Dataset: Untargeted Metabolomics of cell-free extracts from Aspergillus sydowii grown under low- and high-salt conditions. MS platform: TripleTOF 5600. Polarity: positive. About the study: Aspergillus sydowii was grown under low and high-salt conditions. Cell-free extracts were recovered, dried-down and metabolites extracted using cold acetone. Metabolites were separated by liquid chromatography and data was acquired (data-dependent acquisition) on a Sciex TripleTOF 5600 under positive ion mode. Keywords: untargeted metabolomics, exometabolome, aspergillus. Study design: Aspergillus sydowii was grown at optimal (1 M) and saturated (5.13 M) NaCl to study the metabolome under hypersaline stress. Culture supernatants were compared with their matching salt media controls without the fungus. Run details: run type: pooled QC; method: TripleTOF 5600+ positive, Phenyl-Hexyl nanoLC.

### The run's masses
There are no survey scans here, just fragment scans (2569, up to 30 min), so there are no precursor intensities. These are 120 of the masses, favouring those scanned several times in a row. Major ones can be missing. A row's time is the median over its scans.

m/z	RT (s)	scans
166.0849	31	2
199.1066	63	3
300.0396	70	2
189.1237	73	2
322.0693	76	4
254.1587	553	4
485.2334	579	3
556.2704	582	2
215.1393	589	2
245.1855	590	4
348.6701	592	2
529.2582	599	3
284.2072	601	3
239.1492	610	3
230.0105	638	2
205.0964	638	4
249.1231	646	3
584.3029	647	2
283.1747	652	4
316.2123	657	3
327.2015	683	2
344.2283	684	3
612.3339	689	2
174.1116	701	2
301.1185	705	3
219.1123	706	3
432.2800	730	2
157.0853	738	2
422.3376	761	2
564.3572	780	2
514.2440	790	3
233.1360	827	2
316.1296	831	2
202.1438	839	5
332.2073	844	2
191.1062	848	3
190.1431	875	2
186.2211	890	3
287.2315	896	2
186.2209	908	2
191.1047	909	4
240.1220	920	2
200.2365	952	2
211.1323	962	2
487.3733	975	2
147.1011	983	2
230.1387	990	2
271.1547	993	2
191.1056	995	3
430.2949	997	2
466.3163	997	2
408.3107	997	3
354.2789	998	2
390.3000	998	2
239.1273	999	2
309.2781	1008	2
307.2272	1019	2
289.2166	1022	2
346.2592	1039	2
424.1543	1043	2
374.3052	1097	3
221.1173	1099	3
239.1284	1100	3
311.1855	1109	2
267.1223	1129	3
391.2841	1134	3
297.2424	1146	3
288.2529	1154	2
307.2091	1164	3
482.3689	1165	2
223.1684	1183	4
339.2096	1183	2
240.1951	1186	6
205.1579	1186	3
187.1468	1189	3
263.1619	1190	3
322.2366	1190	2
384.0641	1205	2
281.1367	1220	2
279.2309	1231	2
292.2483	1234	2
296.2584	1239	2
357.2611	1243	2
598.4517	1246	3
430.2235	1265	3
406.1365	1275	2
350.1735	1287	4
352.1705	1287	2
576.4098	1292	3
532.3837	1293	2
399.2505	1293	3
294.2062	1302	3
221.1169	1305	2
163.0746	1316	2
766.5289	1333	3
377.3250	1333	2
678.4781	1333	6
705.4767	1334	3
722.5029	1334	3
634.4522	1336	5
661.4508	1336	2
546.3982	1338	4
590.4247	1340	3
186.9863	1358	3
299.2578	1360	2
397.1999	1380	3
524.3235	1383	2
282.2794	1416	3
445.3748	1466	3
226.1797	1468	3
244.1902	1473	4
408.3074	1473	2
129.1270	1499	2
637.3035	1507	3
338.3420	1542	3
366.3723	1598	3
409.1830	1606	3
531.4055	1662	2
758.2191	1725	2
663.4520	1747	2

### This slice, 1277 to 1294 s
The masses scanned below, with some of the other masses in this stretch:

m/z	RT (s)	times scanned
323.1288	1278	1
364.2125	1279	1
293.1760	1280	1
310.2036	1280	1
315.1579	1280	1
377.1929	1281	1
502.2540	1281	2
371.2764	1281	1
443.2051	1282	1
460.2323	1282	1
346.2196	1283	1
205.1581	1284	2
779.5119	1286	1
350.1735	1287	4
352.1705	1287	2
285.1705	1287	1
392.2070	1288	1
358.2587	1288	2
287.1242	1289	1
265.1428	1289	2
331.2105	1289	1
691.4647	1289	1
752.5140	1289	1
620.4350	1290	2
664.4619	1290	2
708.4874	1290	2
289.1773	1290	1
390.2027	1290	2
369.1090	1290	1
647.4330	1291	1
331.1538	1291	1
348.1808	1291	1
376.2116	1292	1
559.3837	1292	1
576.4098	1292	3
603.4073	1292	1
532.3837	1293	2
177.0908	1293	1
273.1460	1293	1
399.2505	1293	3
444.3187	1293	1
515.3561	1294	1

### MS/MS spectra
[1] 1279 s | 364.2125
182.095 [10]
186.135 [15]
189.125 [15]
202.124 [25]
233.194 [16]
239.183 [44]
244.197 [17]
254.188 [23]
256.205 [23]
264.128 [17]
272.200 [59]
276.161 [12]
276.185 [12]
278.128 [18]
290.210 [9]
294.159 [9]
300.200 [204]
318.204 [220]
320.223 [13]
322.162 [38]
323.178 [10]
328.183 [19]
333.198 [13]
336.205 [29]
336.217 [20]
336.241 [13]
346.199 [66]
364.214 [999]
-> Ion C20H30NO5+, likely [M+H]+ of C20H29NO5; structure open. Confidence 0.74.
Fragment ions:
364.214: C20H30NO5+ (precursor)
346.199: C20H28NO4+ loss of H2O
336.217: C19H30NO4+ loss of CO
322.162: C17H24NO5+ loss of C3H6
320.223: C19H30NO3+ loss of CO2
318.204: C19H28NO3+ loss of CH2O2
276.161: C16H22NO3+ loss of C4H8O2
272.200: C18H26NO+ loss of C2H4O4
256.205: C18H26N+ loss of C2H4O5
202.124: C13H16NO+ loss of C7H14O4

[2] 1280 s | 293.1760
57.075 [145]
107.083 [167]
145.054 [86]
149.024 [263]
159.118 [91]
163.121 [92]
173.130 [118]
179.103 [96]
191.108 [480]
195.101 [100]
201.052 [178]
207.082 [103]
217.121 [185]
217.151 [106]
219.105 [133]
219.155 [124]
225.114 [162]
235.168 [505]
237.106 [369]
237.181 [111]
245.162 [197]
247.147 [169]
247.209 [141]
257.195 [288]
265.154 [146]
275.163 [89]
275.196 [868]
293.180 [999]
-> Ion formula probably C17H25O4+. This scan alone may not settle the call.

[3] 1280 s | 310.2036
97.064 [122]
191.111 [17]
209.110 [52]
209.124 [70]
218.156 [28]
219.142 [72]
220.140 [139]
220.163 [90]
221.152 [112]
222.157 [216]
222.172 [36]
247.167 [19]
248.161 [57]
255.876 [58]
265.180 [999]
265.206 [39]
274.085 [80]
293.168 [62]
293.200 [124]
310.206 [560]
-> Ranked ion formulas (unconfirmed): C17H28NO4+, score 0.13.

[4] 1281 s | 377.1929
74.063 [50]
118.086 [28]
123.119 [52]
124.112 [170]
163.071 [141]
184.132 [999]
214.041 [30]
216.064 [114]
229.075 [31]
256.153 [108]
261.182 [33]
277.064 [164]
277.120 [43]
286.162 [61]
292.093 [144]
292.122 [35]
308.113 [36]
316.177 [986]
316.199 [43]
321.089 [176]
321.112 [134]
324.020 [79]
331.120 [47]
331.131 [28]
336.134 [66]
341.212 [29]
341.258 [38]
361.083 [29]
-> Small ions: 123.119 C9H15+. Ranked ion formulas (unconfirmed): C16H29N2O8+, score 0.27.

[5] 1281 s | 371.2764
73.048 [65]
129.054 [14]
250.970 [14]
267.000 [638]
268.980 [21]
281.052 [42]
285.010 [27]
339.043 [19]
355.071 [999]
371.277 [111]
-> Reads as siloxane background ion. Confidence 0.95.

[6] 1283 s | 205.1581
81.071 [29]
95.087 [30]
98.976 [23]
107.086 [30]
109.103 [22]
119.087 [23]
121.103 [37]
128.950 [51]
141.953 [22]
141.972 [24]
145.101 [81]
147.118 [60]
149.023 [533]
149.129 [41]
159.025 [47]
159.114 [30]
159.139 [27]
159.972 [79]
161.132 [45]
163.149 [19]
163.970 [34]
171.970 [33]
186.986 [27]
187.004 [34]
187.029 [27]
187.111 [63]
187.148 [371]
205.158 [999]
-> Composition C14H21O+; not identified further. This scan alone may not settle the call.

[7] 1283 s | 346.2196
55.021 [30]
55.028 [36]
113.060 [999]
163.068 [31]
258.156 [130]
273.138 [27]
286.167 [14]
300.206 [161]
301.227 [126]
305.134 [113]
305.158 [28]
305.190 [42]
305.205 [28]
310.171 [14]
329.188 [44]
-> Ion formula probably C17H32NO6+. This scan alone may not settle the call. Confidence 0.67.
Fragment ions:
113.060: C6H9O2+

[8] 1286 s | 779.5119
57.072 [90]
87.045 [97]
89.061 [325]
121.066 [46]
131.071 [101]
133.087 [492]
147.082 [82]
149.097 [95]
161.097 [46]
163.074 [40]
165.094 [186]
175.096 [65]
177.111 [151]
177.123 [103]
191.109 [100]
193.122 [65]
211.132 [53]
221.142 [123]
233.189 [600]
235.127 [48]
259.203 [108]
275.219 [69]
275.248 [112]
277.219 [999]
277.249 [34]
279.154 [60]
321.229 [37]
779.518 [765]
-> Ion C40H75O14+, likely [M+H]+ of C40H74O14; structure open. Confidence 0.85. Class: Benzene and substituted derivatives.
Fragment ions:
779.518: C40H75O14+ (precursor)
277.219: C18H29O2+
233.189: C16H25O+
211.132: C12H19O3+
193.122: C12H17O2+
175.096: C8H15O4+
161.097: C11H13O+
149.097: C10H13O+
147.082: C10H11O+
133.087: C6H13O3+
131.071: C6H11O3+
121.066: C8H9O+
89.061: C4H9O2+
87.045: C4H7O2+
Possible structures for C40H74O14 [M+H]+ (probability):
0.53 Triton X-100.13, CC(C)(C)CC(C)(C)c1ccc(OCCOCCOCCOCCOCCOCCOCCOCCOCCOCCOCCOCCOCCO)cc1
0.05 CCCCCCCCc1ccc(OCCOCCOCCOCCOCCOCCOCCOCCOCCOCCOCCOCCOCCO)cc1
0.42 other

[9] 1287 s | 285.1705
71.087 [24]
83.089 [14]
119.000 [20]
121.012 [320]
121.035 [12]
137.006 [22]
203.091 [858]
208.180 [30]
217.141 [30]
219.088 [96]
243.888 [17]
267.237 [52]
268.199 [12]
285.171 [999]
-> Ranked ion formulas (unconfirmed): C15H25O5+, score 0.39.

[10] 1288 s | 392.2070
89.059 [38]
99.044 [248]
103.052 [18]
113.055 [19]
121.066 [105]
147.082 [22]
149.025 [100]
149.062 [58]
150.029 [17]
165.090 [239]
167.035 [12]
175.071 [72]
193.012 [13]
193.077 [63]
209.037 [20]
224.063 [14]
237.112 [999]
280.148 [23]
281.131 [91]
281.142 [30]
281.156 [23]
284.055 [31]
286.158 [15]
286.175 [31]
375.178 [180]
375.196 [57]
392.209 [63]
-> Ion C21H30NO6+, likely [M+NH4]+ of C21H26O6; structure open. Confidence 0.96.
Fragment ions:
392.209: C21H30NO6+ (precursor)
375.178: C21H27O6+ loss of NH3
237.112: C13H17O4+ loss of C8H13NO2
165.090: C10H13O2+
149.062: C9H9O2+
149.025: C8H5O3+
121.066: C8H9O+
99.044: C5H7O2+
Possible structures for C21H26O6 [M+NH4]+ (probability):
0.15 O=C(CCOCCOc1ccccc1)OCCOCCOc1ccccc1 (in silico)
0.85 other

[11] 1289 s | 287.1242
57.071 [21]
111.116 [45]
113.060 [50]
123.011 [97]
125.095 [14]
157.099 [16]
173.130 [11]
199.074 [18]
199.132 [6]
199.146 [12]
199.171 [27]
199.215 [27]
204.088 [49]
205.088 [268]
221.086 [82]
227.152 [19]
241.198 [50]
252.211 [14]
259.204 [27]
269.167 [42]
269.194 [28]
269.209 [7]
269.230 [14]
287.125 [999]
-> Small ions: 111.116 C8H15+, 57.071 C4H9+.

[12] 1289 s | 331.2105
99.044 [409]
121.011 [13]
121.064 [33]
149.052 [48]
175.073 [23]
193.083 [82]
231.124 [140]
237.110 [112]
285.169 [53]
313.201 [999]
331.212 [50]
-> Neutral losses: H2O to 313.201. Ranked ion formulas (unconfirmed): C17H31O6+, score 0.85; C18H27N4O2+, score 0.11. The first would be C17H30O6 as [M+H]+. If C17H31O6+: assigned product ions: 313.201 C17H29O5+, 285.169 C15H25O5+, 231.124 C11H19O5+, 99.044 C5H7O2+.

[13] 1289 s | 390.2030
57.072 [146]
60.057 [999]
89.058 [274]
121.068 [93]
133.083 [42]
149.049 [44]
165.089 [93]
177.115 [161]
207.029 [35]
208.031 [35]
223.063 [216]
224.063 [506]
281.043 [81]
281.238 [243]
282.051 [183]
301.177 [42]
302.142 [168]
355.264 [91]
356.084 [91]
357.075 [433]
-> Small ions: 89.058 C4H9O2+, 57.072 C4H9+. Possible markers: 89.058 (polyethylene glycol unit).

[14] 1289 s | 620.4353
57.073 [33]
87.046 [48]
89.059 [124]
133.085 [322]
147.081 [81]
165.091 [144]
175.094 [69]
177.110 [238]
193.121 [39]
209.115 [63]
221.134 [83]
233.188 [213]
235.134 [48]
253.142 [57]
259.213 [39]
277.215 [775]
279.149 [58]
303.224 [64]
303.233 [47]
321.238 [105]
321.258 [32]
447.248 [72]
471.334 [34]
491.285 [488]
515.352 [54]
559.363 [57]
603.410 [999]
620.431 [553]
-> Neutral losses: NH3 to 603.410. Small ions: 89.059 C4H9O2+. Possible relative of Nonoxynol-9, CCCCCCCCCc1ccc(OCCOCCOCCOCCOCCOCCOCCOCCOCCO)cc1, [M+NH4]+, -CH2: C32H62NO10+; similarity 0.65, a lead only.

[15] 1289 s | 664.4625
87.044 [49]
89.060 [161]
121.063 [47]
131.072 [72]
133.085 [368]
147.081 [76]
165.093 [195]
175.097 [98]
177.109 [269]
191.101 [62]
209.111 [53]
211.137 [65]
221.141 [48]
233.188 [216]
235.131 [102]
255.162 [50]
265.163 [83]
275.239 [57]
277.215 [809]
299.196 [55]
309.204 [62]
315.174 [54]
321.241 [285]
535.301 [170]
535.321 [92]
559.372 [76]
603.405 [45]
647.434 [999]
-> Ion C34H66NO11+, likely [M+NH4]+ of C34H62O11; structure open. Confidence 0.91.
Fragment ions:
647.434: C34H63O11+ loss of NH3
321.241: C20H33O3+
315.174: C23H23O+
309.204: C18H29O4+
277.215: C18H29O2+
275.239: C19H31O+
265.163: C12H25O6+
235.131: C14H19O3+
233.188: C16H25O+
175.097: C8H15O4+
165.093: C10H13O2+
147.081: C10H11O+
133.085: C6H13O3+
131.072: C6H11O3+
89.060: C4H9O2+
87.044: C4H7O2+
Possible structures for C34H62O11 [M+NH4]+ (probability):
0.48 Oxtoxynol-10, CC(C)(C)CC(C)(C)c1ccc(OCCOCCOCCOCCOCCOCCOCCOCCOCCOCCO)cc1
0.52 other

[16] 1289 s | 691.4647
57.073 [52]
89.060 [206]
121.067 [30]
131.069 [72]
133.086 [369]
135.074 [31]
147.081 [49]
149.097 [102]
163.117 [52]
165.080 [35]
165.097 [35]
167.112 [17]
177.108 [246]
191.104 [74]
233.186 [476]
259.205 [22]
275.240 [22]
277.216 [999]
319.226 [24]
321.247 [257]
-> Composition C36H67O12+; not identified further. Confidence 0.92.
Fragment ions:
321.247: C20H33O3+
277.216: C18H29O2+
149.097: C10H13O+
147.081: C10H11O+
133.086: C6H13O3+
131.069: C6H11O3+
89.060: C4H9O2+

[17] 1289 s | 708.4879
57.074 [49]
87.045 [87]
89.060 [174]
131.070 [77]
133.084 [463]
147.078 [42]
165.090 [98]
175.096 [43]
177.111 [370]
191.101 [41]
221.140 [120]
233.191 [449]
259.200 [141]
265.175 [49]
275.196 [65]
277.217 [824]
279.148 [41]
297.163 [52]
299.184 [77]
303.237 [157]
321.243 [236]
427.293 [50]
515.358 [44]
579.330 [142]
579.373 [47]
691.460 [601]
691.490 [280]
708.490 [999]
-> Composition C36H70NO12+; not identified further. Confidence 0.93. Class: Benzene and substituted derivatives.
Fragment ions:
708.490: C36H70NO12+ (precursor)
691.460: C36H67O12+ loss of NH3
579.373: C29H55O11+ loss of C7H15NO
515.358: C28H51O8+ loss of C8H19NO4
427.293: C20H43O9+
321.243: C20H33O3+
299.184: C16H27O5+
297.163: C23H21+
277.217: C18H29O2+
233.191: C16H25O+
221.140: C10H21O5+
175.096: C8H15O4+
165.090: C10H13O2+
131.070: C6H11O3+
89.060: C4H9O2+
87.045: C4H7O2+

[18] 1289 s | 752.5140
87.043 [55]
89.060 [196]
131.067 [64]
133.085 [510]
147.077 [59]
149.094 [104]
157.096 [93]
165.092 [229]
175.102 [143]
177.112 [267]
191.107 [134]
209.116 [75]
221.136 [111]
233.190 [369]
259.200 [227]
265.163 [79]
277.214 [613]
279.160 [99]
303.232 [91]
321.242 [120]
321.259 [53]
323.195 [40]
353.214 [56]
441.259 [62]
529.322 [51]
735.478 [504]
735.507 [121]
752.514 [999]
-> Ion C38H74NO13+, likely [M+NH4]+ of C38H70O13; structure open. This scan alone may not settle the call. Confidence 0.88.
Fragment ions:
752.514: C38H74NO13+ (precursor)
529.322: C24H49O12+
321.259: C24H33+
321.242: C20H33O3+
303.232: C20H31O2+
279.160: C16H23O4+
265.163: C12H25O6+
233.190: C16H25O+
209.116: C12H17O3+
191.107: C12H15O2+
177.112: C8H17O4+
165.092: C10H13O2+
133.085: C6H13O3+
89.060: C4H9O2+
87.043: C4H7O2+
Possible structures for C38H70O13 [M+NH4]+ (probability):
0.39 CC(C)(C)CC(C)(C)c1ccc(OCCOCCOCCOCCOCCOCCOCCOCCOCCOCCOCCOCCO)cc1
0.06 CCCCCCCCc1ccc(OCCOCCOCCOCCOCCOCCOCCOCCOCCOCCOCCOCCO)cc1
0.55 other

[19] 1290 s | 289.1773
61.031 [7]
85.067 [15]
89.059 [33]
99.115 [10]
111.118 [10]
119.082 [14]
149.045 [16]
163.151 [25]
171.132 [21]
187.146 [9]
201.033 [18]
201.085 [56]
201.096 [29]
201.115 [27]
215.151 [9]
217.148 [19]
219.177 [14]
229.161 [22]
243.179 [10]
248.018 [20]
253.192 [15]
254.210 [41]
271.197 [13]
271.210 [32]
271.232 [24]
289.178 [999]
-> Composition C16H26NaO3+; not identified further. Another ion of the same compound would help confirm this.

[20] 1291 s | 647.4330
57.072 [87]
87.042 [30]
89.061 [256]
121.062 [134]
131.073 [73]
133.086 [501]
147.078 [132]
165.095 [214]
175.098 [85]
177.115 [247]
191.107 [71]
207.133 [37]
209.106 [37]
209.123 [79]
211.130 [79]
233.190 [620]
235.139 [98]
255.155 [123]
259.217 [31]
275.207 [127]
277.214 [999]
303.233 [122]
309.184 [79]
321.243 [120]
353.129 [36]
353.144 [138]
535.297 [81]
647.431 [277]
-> Comes out with scan 15, and the two masses fit one molecule, C34H62O11, as [M+NH4]+ there and [M+H]+ here. That would make the ion C34H63O11+.

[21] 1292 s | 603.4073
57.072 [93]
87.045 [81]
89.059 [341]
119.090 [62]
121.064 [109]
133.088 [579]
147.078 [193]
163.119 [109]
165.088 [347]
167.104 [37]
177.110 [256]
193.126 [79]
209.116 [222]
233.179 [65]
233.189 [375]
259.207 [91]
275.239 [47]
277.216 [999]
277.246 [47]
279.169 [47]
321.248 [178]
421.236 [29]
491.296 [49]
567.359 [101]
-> [M+H]+ of C32H58O10; best candidate, uncertain: Igepal CA, CC(C)(C)CC(C)(C)c1ccc(OCCOCCOCCOCCOCCOCCOCCOCCOCCO)cc1. Confidence 0.54. Class: Benzene and substituted derivatives.
Fragment ions:
277.216: C18H29O2+
275.239: C19H31O+
259.207: C18H27O+
233.189: C16H25O+
209.116: C12H17O3+
133.088: C6H13O3+
121.064: C8H9O+
89.059: C4H9O2+
87.045: C4H7O2+
57.072: C4H9+
Possible structures for C32H58O10 [M+H]+ (probability):
0.54 Igepal CA, CC(C)(C)CC(C)(C)c1ccc(OCCOCCOCCOCCOCCOCCOCCOCCOCCO)cc1
0.46 other

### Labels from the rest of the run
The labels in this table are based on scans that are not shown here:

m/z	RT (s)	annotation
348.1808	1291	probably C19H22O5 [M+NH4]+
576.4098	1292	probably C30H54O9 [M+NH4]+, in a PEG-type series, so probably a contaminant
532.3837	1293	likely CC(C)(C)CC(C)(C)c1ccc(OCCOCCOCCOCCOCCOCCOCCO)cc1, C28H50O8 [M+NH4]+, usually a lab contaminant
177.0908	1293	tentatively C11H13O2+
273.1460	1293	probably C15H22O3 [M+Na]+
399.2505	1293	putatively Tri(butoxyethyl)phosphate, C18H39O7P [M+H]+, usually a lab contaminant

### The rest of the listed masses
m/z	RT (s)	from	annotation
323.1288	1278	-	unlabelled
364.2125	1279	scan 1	probably C20H29NO5 [M+H]+
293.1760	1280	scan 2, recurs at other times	tentatively C17H25O4+ (perhaps background, or a peak's tail)
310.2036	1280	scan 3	unlabelled
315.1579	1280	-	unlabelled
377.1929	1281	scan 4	unlabelled
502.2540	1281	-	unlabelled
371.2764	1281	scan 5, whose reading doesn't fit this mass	unlabelled
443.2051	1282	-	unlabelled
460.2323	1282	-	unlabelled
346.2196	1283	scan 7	tentatively C17H32NO6+
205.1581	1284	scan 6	probably C14H21O+
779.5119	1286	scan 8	probably C40H74O14 [M+H]+
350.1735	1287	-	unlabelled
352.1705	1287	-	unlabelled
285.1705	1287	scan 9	unlabelled
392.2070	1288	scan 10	probably C21H26O6 [M+NH4]+
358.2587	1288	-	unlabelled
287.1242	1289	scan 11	unlabelled
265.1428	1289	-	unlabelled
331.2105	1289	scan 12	unlabelled
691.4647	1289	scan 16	C36H67O12+
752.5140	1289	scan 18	probably C38H70O13 [M+NH4]+, in a PEG-type series, so probably a contaminant
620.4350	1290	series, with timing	probably [M+NH4]+ of the molecule that gives 603.4073 (tentatively Igepal CA), usually a lab contaminant
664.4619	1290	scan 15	probably C34H62O11 [M+NH4]+, in a PEG-type series, so probably a contaminant
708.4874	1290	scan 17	C36H70NO12+, in a PEG-type series, so probably a contaminant
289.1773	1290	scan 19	probably C16H26NaO3+
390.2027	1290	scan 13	unlabelled
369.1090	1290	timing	probably [M+K]+ of the molecule that gives 348.1808 (C19H22O5)
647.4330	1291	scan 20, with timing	probably [M+H]+ of the molecule that gives 664.4619 (C34H62O11), in a PEG-type series, so probably a contaminant
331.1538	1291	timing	probably [M+H]+ of the molecule that gives 348.1808 (C19H22O5)
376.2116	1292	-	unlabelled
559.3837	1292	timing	probably [M+H]+ of the molecule that gives 576.4098 (C30H54O9), in a PEG-type series, so probably a contaminant
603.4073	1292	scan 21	tentatively Igepal CA, C32H58O10 [M+H]+, usually a lab contaminant
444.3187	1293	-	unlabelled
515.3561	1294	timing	probably [M+H]+ of the molecule that gives 532.3837 (C28H50O8), usually a lab contaminant

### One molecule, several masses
- At 1290 s, 2 masses probably come from one molecule, C34H62O11, in a PEG-type series, so probably a contaminant: 664.4619 [M+NH4]+ and 647.4330 [M+H]+.
- At 1291 s, 3 masses probably come from one molecule, C19H22O5: 348.1808 [M+NH4]+, 331.1538 [M+H]+ and 369.1090 [M+K]+.
- At 1292 s, 2 masses probably come from one molecule, C30H54O9, in a PEG-type series, so probably a contaminant: 576.4098 [M+NH4]+ and 559.3837 [M+H]+.
- At 1292 s, 2 masses probably come from one molecule, tentatively Igepal CA (C32H58O10), usually a lab contaminant: 603.4073 [M+H]+ and 620.4350 [M+NH4]+.
- At 1293 s, 2 masses probably come from one molecule, likely CC(C)(C)CC(C)(C)c1ccc(OCCOCCOCCOCCOCCOCCOCCO)cc1 (C28H50O8), usually a lab contaminant: 532.3837 [M+NH4]+ and 515.3561 [M+H]+.